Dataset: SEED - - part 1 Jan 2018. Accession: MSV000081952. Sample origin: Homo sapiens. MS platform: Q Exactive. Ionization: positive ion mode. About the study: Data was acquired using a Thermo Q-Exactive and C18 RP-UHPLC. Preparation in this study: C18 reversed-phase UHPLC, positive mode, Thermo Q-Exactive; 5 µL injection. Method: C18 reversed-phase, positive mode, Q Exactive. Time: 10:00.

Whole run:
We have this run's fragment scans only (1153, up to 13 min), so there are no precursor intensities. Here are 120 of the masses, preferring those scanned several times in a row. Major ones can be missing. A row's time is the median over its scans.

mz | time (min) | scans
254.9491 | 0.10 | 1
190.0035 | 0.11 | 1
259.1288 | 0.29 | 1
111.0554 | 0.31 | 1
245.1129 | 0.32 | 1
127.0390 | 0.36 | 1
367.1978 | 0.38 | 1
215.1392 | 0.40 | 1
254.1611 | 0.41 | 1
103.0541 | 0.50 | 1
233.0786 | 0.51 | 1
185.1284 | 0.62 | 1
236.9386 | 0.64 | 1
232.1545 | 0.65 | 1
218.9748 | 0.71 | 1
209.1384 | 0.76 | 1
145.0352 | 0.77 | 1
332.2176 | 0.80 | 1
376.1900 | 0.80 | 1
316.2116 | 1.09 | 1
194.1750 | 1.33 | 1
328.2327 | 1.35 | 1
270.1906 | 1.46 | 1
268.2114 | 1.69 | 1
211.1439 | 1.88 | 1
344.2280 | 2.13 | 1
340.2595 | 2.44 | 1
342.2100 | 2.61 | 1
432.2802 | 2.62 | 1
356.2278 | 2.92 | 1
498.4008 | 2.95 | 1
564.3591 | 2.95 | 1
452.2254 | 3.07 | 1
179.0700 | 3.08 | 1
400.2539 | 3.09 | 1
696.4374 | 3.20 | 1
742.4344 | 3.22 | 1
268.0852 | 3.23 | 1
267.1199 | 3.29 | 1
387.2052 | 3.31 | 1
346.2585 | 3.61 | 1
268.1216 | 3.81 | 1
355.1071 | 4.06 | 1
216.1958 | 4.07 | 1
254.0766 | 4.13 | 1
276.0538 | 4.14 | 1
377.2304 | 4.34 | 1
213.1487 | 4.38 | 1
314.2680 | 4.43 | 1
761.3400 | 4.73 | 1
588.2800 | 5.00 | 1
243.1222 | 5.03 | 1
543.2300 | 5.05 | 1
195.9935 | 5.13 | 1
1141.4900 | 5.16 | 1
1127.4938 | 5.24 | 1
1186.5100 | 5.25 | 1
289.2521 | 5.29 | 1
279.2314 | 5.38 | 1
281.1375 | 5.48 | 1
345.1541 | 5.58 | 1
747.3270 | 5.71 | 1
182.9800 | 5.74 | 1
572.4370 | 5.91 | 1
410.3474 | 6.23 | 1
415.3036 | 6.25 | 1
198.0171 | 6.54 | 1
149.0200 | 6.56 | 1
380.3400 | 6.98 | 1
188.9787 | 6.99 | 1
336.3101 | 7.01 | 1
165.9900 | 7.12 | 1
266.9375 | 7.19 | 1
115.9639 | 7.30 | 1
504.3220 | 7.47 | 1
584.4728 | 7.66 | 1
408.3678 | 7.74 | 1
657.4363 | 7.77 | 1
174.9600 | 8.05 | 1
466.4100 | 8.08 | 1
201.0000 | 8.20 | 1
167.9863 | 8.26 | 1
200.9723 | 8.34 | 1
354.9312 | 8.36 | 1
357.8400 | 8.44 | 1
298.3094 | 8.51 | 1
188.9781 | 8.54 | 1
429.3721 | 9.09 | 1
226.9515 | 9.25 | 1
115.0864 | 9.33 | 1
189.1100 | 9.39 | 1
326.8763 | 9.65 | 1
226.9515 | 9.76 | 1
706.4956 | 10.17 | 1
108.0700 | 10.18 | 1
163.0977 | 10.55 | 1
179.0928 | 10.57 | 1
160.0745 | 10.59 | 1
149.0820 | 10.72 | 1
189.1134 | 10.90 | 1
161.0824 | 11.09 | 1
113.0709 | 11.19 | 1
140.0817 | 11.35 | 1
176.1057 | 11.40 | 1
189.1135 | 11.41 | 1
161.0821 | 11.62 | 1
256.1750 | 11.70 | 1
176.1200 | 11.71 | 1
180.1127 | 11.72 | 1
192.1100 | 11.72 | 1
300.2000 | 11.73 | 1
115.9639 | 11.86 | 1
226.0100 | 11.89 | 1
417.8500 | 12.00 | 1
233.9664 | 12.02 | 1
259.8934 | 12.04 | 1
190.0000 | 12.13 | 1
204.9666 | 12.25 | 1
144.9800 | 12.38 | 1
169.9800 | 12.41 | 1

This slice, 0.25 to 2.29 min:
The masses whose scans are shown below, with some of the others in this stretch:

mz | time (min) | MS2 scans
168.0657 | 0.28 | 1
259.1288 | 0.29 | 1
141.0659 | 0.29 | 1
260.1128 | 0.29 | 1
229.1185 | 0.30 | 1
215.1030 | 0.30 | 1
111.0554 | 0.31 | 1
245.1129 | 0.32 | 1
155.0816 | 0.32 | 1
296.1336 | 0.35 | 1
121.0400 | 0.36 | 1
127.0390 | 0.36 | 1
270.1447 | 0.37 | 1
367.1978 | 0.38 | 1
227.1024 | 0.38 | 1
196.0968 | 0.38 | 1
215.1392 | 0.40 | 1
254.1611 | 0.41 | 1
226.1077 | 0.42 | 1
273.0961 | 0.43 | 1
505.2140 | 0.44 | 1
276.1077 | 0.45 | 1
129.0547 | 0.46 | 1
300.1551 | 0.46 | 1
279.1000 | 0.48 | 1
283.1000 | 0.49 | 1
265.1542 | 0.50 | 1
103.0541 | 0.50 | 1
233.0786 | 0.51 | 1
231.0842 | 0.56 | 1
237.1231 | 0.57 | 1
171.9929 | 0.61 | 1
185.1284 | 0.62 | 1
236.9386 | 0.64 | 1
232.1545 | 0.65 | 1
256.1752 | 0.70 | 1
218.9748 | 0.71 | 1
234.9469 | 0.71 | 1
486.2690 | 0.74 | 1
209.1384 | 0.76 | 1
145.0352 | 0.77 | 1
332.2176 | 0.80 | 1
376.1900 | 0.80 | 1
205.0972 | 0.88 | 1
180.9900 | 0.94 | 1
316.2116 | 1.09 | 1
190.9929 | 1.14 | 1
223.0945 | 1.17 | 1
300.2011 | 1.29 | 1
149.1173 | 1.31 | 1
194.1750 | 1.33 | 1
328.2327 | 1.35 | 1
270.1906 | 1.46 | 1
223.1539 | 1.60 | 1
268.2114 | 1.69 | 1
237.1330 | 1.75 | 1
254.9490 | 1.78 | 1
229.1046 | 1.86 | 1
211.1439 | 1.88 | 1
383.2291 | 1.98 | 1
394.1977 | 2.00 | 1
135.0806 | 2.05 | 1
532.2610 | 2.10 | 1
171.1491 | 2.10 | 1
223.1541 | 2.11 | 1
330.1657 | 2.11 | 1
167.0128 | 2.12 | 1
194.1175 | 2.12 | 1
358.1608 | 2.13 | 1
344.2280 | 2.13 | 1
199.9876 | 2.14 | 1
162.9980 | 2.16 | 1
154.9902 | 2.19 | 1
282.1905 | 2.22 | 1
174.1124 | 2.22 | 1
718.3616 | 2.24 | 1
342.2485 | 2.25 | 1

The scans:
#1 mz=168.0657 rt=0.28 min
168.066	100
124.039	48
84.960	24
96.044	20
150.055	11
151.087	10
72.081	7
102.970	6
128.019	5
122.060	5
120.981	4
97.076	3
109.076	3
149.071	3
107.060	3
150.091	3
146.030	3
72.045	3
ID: The ion is C8H10NO3+.
Peak assignments:
  72.045 = C3H6NO+
  96.044 = C5H6NO+
  122.060 = C7H8NO+
  124.039 = C6H6NO2+
  150.055 = C8H8NO2+
  168.066 = C8H10NO3+ precursor

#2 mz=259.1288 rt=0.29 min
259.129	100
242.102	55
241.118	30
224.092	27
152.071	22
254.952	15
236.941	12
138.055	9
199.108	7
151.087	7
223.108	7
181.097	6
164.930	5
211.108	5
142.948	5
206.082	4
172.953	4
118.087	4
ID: The ion is C11H19N2O5+.
Peak assignments:
  118.087 = C5H12NO2+
  138.055 = C7H8NO2+
  151.087 = C8H11N2O+
  152.071 = C8H10NO2+
  181.097 = C9H13N2O2+
  199.108 = C9H15N2O3+
  206.082 = C11H12NO3+
  211.108 = C10H15N2O3+
  223.108 = C11H15N2O3+
  224.092 = C11H14NO4+
  241.118 = C11H17N2O4+
  242.102 = C11H16NO5+
  259.129 = C11H19N2O5+ precursor

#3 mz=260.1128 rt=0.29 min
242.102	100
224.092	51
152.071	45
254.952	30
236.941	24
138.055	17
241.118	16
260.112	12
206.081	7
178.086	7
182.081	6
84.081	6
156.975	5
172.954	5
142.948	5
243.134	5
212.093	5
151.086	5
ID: C11H18NO6+; most likely C11H17NO6 as [M+H]+. No structure assigned.
Peak assignments:
  84.081 = C5H10N+
  138.055 = C7H8NO2+
  152.071 = C8H10NO2+
  178.086 = C10H12NO2+
  182.081 = C9H12NO3+
  206.081 = C11H12NO3+
  212.093 = C10H14NO4+
  224.092 = C11H14NO4+
  242.102 = C11H16NO5+
  260.112 = C11H18NO6+ precursor

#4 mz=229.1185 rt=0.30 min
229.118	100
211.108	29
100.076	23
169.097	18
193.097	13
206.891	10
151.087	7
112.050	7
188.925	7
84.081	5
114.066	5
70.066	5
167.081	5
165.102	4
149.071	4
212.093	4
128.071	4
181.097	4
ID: The ion is C10H17N2O4+.
Peak assignments:
  70.066 = C4H8N+
  84.081 = C5H10N+
  100.076 = C5H10NO+
  128.071 = C6H10NO2+
  149.071 = C8H9N2O+
  151.087 = C8H11N2O+
  165.102 = C9H13N2O+
  167.081 = C8H11N2O2+
  169.097 = C8H13N2O2+
  181.097 = C9H13N2O2+
  193.097 = C10H13N2O2+
  211.108 = C10H15N2O3+
  212.093 = C10H14NO4+
  229.118 = C10H17N2O4+ precursor

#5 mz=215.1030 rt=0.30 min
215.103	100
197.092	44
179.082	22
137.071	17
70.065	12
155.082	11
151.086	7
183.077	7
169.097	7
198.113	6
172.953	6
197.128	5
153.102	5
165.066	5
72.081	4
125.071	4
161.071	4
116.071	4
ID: C9H15N2O4+; most likely C9H14N2O4 as [M+H]+. No structure assigned.
Peak assignments:
  70.065 = C4H8N+
  72.081 = C4H10N+
  116.071 = C5H10NO2+
  125.071 = C6H9N2O+
  137.071 = C7H9N2O+
  151.086 = C8H11N2O+
  153.102 = C8H13N2O+
  155.082 = C7H11N2O2+
  161.071 = C9H9N2O+
  165.066 = C8H9N2O2+
  169.097 = C8H13N2O2+
  179.082 = C9H11N2O2+
  183.077 = C8H11N2O3+
  197.092 = C9H13N2O3+
  215.103 = C9H15N2O4+ precursor

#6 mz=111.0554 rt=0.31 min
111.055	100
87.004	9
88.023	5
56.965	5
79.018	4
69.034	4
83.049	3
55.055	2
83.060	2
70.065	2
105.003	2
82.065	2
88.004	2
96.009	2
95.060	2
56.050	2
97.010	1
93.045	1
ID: C5H7N2O+; most likely C5H6N2O as [M+H]+. No structure assigned.

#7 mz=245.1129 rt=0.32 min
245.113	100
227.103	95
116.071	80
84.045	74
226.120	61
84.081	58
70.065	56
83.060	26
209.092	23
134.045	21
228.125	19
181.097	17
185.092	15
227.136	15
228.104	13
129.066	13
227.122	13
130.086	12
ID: C10H17N2O5+; most likely C10H16N2O5 as [M+H]+. No structure assigned.
Possible structures for C10H16N2O5 [M+H]+ (probability):
  0.09 gamma-Glutamylproline, NC(CCC(=O)N1CCCC1C(=O)O)C(=O)O
  0.05 Glu-Pro, NC(CCC(=O)O)C(=O)N1CCCC1C(=O)O
  0.04 Prolylglutamic acid, O=C(O)CCC(NC(=O)C1CCCN1)C(=O)O
  0.82 other
Peak assignments:
  70.065 = C4H8N+
  83.060 = C4H7N2+
  84.045 = C4H6NO+
  84.081 = C5H10N+
  116.071 = C5H10NO2+
  129.066 = C5H9N2O2+
  130.086 = C6H12NO2+
  134.045 = C4H8NO4+
  181.097 = C9H13N2O2+
  185.092 = C8H13N2O3+
  209.092 = C10H13N2O3+
  227.103 = C10H15N2O4+
  245.113 = C10H17N2O5+ precursor

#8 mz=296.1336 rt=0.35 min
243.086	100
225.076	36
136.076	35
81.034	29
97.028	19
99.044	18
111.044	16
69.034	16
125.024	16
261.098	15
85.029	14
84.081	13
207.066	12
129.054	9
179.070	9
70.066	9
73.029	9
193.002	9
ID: The ion is C11H22NO8+.
Peak assignments:
  69.034 = C4H5O+
  73.029 = C3H5O2+
  81.034 = C5H5O+
  85.029 = C4H5O2+
  97.028 = C5H5O2+
  99.044 = C5H7O2+
  111.044 = C6H7O2+
  125.024 = C6H5O3+
  129.054 = C6H9O3+
  179.070 = C10H11O3+
  207.066 = C11H11O4+
  225.076 = C11H13O5+
  243.086 = C11H15O6+
  261.098 = C11H17O7+

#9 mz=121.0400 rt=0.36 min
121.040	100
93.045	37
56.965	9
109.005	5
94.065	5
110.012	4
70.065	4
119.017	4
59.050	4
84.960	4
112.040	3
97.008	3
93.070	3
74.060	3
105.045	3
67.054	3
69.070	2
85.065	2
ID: The ion is C6H5N2O+.
Peak assignments:
  93.045 = C5H5N2+
  121.040 = C6H5N2O+ precursor

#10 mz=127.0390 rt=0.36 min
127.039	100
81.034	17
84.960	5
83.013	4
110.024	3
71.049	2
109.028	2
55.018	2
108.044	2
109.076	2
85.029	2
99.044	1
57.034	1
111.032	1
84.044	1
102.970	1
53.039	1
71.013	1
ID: The ion is C6H7O3+. Likely class: Pyrans.
Peak assignments:
  53.039 = C4H5+
  55.018 = C3H3O+
  57.034 = C3H5O+
  71.013 = C3H3O2+
  71.049 = C4H7O+
  81.034 = C5H5O+
  83.013 = C4H3O2+
  85.029 = C4H5O2+
  99.044 = C5H7O2+
  109.028 = C6H5O2+
  127.039 = C6H7O3+ precursor

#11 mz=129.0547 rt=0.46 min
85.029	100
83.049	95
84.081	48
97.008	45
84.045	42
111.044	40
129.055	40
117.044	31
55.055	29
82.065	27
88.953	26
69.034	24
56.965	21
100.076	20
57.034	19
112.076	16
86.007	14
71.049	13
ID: Neutral losses: H2O to 111.044, CH2O2 to 83.049, C2H4O2 to 69.034, C2H2O3 to 55.055. Low-mass fragments fit 111.044 C6H7O2+, 85.029 C4H5O2+, 84.045 C4H6NO+, 83.049 C5H7O+, 71.049 C4H7O+, 69.034 C4H5O+, 57.034 C3H5O+, 55.055 C4H7+. Commonly read as 84.045 (glutamate or glutamine fragment), though other structures fit. Formula: undetermined. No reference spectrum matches.

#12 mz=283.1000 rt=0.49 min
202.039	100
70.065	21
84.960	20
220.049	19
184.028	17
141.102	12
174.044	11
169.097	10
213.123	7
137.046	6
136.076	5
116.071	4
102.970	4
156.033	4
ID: Low-mass fragments fit 70.065 C4H8N+. Commonly read as 70.065 (proline immonium), though other structures fit. Formula: undetermined. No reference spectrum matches.

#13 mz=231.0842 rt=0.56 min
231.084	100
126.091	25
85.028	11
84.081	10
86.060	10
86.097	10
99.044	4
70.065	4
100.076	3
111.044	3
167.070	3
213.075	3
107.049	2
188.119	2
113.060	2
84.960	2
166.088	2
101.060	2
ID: Low-mass fragments fit 126.091 C7H12NO+, 107.049 C7H7O+, 101.060 C5H9O2+, 100.076 C5H10NO+, 86.060 C4H8NO+, 84.081 C5H10N+, 70.065 C4H8N+. Commonly read as 84.081 (lysine or pipecolate immonium), though other structures fit. Formula: undetermined. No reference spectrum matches.

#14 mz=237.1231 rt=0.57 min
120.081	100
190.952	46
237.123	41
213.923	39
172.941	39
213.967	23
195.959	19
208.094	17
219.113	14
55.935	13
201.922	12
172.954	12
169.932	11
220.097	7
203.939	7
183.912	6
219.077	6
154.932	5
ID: C12H17N2O3+; most likely C12H16N2O3 as [M+H]+. No structure assigned. Much of the strong signal is not assigned to this ion.

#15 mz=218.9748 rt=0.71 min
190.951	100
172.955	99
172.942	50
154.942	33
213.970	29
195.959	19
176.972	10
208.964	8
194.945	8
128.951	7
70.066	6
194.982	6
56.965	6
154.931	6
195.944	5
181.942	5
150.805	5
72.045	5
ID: Reads as inorganic or metal-containing ion.

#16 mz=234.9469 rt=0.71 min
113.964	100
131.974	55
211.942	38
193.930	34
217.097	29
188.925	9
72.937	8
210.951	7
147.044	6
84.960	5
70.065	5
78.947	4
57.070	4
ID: Reads as inorganic or metal-containing ion.

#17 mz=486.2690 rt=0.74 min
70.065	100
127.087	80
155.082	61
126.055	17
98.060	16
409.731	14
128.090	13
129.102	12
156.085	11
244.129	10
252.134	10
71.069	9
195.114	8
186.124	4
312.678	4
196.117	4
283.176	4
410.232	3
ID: Low-mass fragments fit 155.082 C7H11N2O2+, 129.102 C6H13N2O+, 127.087 C6H11N2O+, 126.055 C6H8NO2+, 98.060 C5H8NO+, 70.065 C4H8N+. Commonly read as 70.065 (proline immonium), though other structures fit. Formula: undetermined. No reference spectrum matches.

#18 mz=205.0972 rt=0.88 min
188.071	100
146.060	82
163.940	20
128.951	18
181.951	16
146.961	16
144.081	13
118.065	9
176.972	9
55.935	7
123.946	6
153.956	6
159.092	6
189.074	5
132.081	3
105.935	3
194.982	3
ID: [M+H]+ of C11H12N2O2, probably Tryptophan, NC(Cc1c[nH]c2ccccc12)C(=O)O. This scan alone may not settle the call.
Possible structures for C11H12N2O2 [M+H]+ (probability):
  0.79 Tryptophan, NC(Cc1c[nH]c2ccccc12)C(=O)O
  0.21 other
Peak assignments:
  118.065 = C8H8N+ (*c1c[nH]c2ccccc12)
  144.081 = C10H10N+
  146.060 = C9H8NO+
  159.092 = C10H11N2+ tryptophan immonium
  188.071 = C11H10NO2+

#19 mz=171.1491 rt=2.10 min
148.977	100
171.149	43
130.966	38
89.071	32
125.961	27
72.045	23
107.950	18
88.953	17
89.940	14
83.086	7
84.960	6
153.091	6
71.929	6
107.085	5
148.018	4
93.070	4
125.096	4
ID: Tentative composition C9H19N2O+. Much of the strong signal is not assigned to this ion.

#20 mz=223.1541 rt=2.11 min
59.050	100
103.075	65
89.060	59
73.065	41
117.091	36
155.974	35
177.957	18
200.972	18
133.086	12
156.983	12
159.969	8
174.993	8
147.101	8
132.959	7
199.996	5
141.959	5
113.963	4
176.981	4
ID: C10H23O5+; most likely C10H22O5 as [M+H]+. No structure assigned.
Peak assignments:
  59.050 = C3H7O+
  73.065 = C4H9O+
  89.060 = C4H9O2+
  103.075 = C5H11O2+
  117.091 = C6H13O2+
  133.086 = C6H13O3+
  147.101 = C7H15O3+

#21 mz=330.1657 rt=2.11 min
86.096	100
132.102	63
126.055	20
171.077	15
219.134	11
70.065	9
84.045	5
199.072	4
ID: C14H24N3O6+; most likely C14H23N3O6 as [M+H]+. No structure assigned. Likely class: Carboxylic acids and derivatives.
Possible structures for C14H23N3O6 [M+H]+ (probability):
  0.07 CC(C)CC(NC(=O)C(CO)NC(=O)C1CCC(=O)N1)C(=O)O (in silico)
  0.07 CCC(C)C(NC(=O)C(CO)NC(=O)C1CCC(=O)N1)C(=O)O (in silico)
  0.86 other
Peak assignments:
  70.065 = C4H8N+
  84.045 = C4H6NO+
  86.096 = C5H12N+
  126.055 = C6H8NO2+
  132.102 = C6H14NO2+
  171.077 = C7H11N2O3+
  199.072 = C8H11N2O4+
  219.134 = C9H19N2O4+

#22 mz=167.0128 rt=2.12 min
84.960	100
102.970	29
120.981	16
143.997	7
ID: Reads as inorganic or metal-containing ion.

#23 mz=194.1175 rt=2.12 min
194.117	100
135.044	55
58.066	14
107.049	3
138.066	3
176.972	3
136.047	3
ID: Tentatively (4-carboxyphenyl)methyl-trimethylazanium, C[N+](C)(C)Cc1ccc(C(=O)O)cc1 (C11H16NO2, [M]+).
Possible structures for C11H16NO2 [M]+ (probability):
  0.57 (4-carboxyphenyl)methyl-trimethylazanium, C[N+](C)(C)Cc1ccc(C(=O)O)cc1
  0.06 (3-carboxyphenyl)methyl-trimethylazanium, C[N+](C)(C)Cc1cccc(C(=O)O)c1
  0.37 other
Peak assignments:
  58.066 = C3H8N+
  107.049 = C7H7O+
  135.044 = C8H7O2+
  194.117 = C11H16NO2+ precursor

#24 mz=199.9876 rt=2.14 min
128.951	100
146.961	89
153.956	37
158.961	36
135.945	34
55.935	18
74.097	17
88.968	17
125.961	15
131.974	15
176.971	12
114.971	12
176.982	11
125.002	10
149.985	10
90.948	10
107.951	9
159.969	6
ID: Reads as inorganic or metal-containing ion.

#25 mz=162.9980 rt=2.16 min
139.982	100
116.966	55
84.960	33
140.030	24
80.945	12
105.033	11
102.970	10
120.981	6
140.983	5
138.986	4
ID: Reads as inorganic or metal-containing ion. This scan alone may not settle the call.

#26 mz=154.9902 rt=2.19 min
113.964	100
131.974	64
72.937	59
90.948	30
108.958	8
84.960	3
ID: Reads as inorganic or metal-containing ion.

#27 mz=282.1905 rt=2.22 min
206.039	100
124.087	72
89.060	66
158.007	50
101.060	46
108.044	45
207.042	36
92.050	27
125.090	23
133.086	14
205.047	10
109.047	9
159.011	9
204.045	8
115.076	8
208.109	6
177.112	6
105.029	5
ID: Tentative composition C12H28NO6+.

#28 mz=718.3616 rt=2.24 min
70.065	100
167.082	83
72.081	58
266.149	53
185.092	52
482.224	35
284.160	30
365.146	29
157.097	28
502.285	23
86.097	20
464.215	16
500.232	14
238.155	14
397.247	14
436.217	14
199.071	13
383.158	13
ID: C30H52N7O13+; most likely C30H51N7O13 as [M+H]+. No structure assigned.
Peak assignments:
  70.065 = C4H8N+
  72.081 = C4H10N+
  86.097 = C5H12N+
  157.097 = C7H13N2O2+
  167.082 = C8H11N2O2+
  185.092 = C8H13N2O3+
  199.071 = C8H11N2O4+
  238.155 = C12H20N3O2+
  266.149 = C13H20N3O3+
  284.160 = C13H22N3O4+
  464.215 = C21H30N5O7+

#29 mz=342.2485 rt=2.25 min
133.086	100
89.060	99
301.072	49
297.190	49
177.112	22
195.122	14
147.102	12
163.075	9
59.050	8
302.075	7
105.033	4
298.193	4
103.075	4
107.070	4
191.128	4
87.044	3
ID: C15H36NO7+; most likely C15H32O7 as [M+NH4]+. No structure assigned. This scan alone may not settle the call.
Peak assignments:
  59.050 = C3H7O+
  89.060 = C4H9O2+
  103.075 = C5H11O2+
  105.033 = C7H5O+
  133.086 = C6H13O3+
  147.102 = C7H15O3+
  163.075 = C10H11O2+
  177.112 = C8H17O4+
  195.122 = C8H19O5+
  297.190 = C13H29O7+

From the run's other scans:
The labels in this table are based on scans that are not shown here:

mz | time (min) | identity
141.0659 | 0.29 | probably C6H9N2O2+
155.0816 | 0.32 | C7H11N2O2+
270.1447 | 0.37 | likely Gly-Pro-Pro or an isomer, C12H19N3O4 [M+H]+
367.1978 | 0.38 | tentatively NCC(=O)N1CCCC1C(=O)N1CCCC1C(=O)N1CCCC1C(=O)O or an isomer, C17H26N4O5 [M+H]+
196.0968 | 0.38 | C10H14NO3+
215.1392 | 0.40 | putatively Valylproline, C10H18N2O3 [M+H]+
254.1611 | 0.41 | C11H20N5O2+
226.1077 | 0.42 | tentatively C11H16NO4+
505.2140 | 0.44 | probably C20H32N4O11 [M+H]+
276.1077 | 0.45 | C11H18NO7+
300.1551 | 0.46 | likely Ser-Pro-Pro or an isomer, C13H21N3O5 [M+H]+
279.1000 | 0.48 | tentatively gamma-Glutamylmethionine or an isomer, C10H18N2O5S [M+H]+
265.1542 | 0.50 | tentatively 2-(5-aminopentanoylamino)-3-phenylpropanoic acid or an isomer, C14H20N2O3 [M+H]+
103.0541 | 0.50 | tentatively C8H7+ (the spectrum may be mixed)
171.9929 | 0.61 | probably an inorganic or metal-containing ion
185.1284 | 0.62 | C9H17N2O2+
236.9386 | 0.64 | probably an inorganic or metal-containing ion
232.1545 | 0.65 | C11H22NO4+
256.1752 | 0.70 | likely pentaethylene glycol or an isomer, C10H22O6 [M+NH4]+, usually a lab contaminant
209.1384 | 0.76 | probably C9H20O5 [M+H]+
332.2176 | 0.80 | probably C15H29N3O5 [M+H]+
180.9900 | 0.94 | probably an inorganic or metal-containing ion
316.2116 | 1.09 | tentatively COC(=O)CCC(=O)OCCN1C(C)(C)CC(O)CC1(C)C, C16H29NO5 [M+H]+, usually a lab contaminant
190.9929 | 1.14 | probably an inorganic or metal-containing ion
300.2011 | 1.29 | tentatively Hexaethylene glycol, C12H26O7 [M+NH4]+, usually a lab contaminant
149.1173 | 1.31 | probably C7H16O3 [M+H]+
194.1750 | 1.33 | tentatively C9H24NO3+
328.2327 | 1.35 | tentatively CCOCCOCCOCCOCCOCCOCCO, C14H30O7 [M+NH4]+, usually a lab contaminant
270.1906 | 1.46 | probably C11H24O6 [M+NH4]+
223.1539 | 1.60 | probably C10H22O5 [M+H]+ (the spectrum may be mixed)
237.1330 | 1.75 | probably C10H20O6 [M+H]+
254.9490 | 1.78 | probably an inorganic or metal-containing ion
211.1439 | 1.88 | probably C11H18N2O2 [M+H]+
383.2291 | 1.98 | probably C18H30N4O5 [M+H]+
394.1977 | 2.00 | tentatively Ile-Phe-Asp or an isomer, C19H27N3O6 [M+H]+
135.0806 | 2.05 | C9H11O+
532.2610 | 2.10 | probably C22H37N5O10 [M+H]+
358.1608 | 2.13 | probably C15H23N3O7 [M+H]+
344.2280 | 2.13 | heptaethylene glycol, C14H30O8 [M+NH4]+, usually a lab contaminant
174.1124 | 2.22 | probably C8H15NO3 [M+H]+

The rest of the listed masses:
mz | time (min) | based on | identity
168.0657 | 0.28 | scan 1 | C8H10NO3+
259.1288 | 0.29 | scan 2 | C11H19N2O5+
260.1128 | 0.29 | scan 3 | probably C11H17NO6 [M+H]+
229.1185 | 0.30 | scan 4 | C10H17N2O4+
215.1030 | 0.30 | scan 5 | probably C9H14N2O4 [M+H]+
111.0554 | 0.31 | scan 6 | probably C5H6N2O [M+H]+
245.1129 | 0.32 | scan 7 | probably C10H16N2O5 [M+H]+
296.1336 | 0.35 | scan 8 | C11H22NO8+
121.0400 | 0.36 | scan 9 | C6H5N2O+
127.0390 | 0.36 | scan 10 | C6H7O3+
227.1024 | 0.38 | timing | probably [M+H-H2O]+ of the molecule that gives 245.1129 (C10H16N2O5)
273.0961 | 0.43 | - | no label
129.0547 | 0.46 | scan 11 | no label
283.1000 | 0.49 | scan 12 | no label
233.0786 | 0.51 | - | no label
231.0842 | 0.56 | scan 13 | no label
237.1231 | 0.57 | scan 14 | probably C12H16N2O3 [M+H]+ (the spectrum may be mixed)
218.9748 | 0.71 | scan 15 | probably an inorganic or metal-containing ion
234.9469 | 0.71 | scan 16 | probably an inorganic or metal-containing ion
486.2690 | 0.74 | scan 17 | no label
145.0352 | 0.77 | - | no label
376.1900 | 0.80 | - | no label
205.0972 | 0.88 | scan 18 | likely Tryptophan, C11H12N2O2 [M+H]+
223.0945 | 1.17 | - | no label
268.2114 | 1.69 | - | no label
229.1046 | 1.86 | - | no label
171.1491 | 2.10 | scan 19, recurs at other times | tentatively C9H19N2O+ (the spectrum may be mixed) (perhaps background, or a peak's tail)
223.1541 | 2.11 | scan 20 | probably C10H22O5 [M+H]+
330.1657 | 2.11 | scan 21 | probably C14H23N3O6 [M+H]+
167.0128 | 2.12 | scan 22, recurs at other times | probably an inorganic or metal-containing ion (perhaps background, or a peak's tail)
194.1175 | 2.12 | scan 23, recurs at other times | tentatively (4-carboxyphenyl)methyl-trimethylazanium, C11H16NO2 [M]+, usually a lab contaminant (perhaps background, or a peak's tail)
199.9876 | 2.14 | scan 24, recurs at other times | probably an inorganic or metal-containing ion (perhaps background, or a peak's tail)
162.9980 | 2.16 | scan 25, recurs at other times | probably an inorganic or metal-containing ion (perhaps background, or a peak's tail)
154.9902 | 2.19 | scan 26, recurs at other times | probably an inorganic or metal-containing ion (perhaps background, or a peak's tail)
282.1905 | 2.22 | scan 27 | tentatively C12H28NO6+
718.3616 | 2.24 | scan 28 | probably C30H51N7O13 [M+H]+
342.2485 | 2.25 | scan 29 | probably C15H32O7 [M+NH4]+, in a PEG-type series, so probably a contaminant

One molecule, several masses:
- At 0.32 min, 2 masses probably come from one molecule, C10H16N2O5: 245.1129 [M+H]+ and 227.1024 [M+H-H2O]+.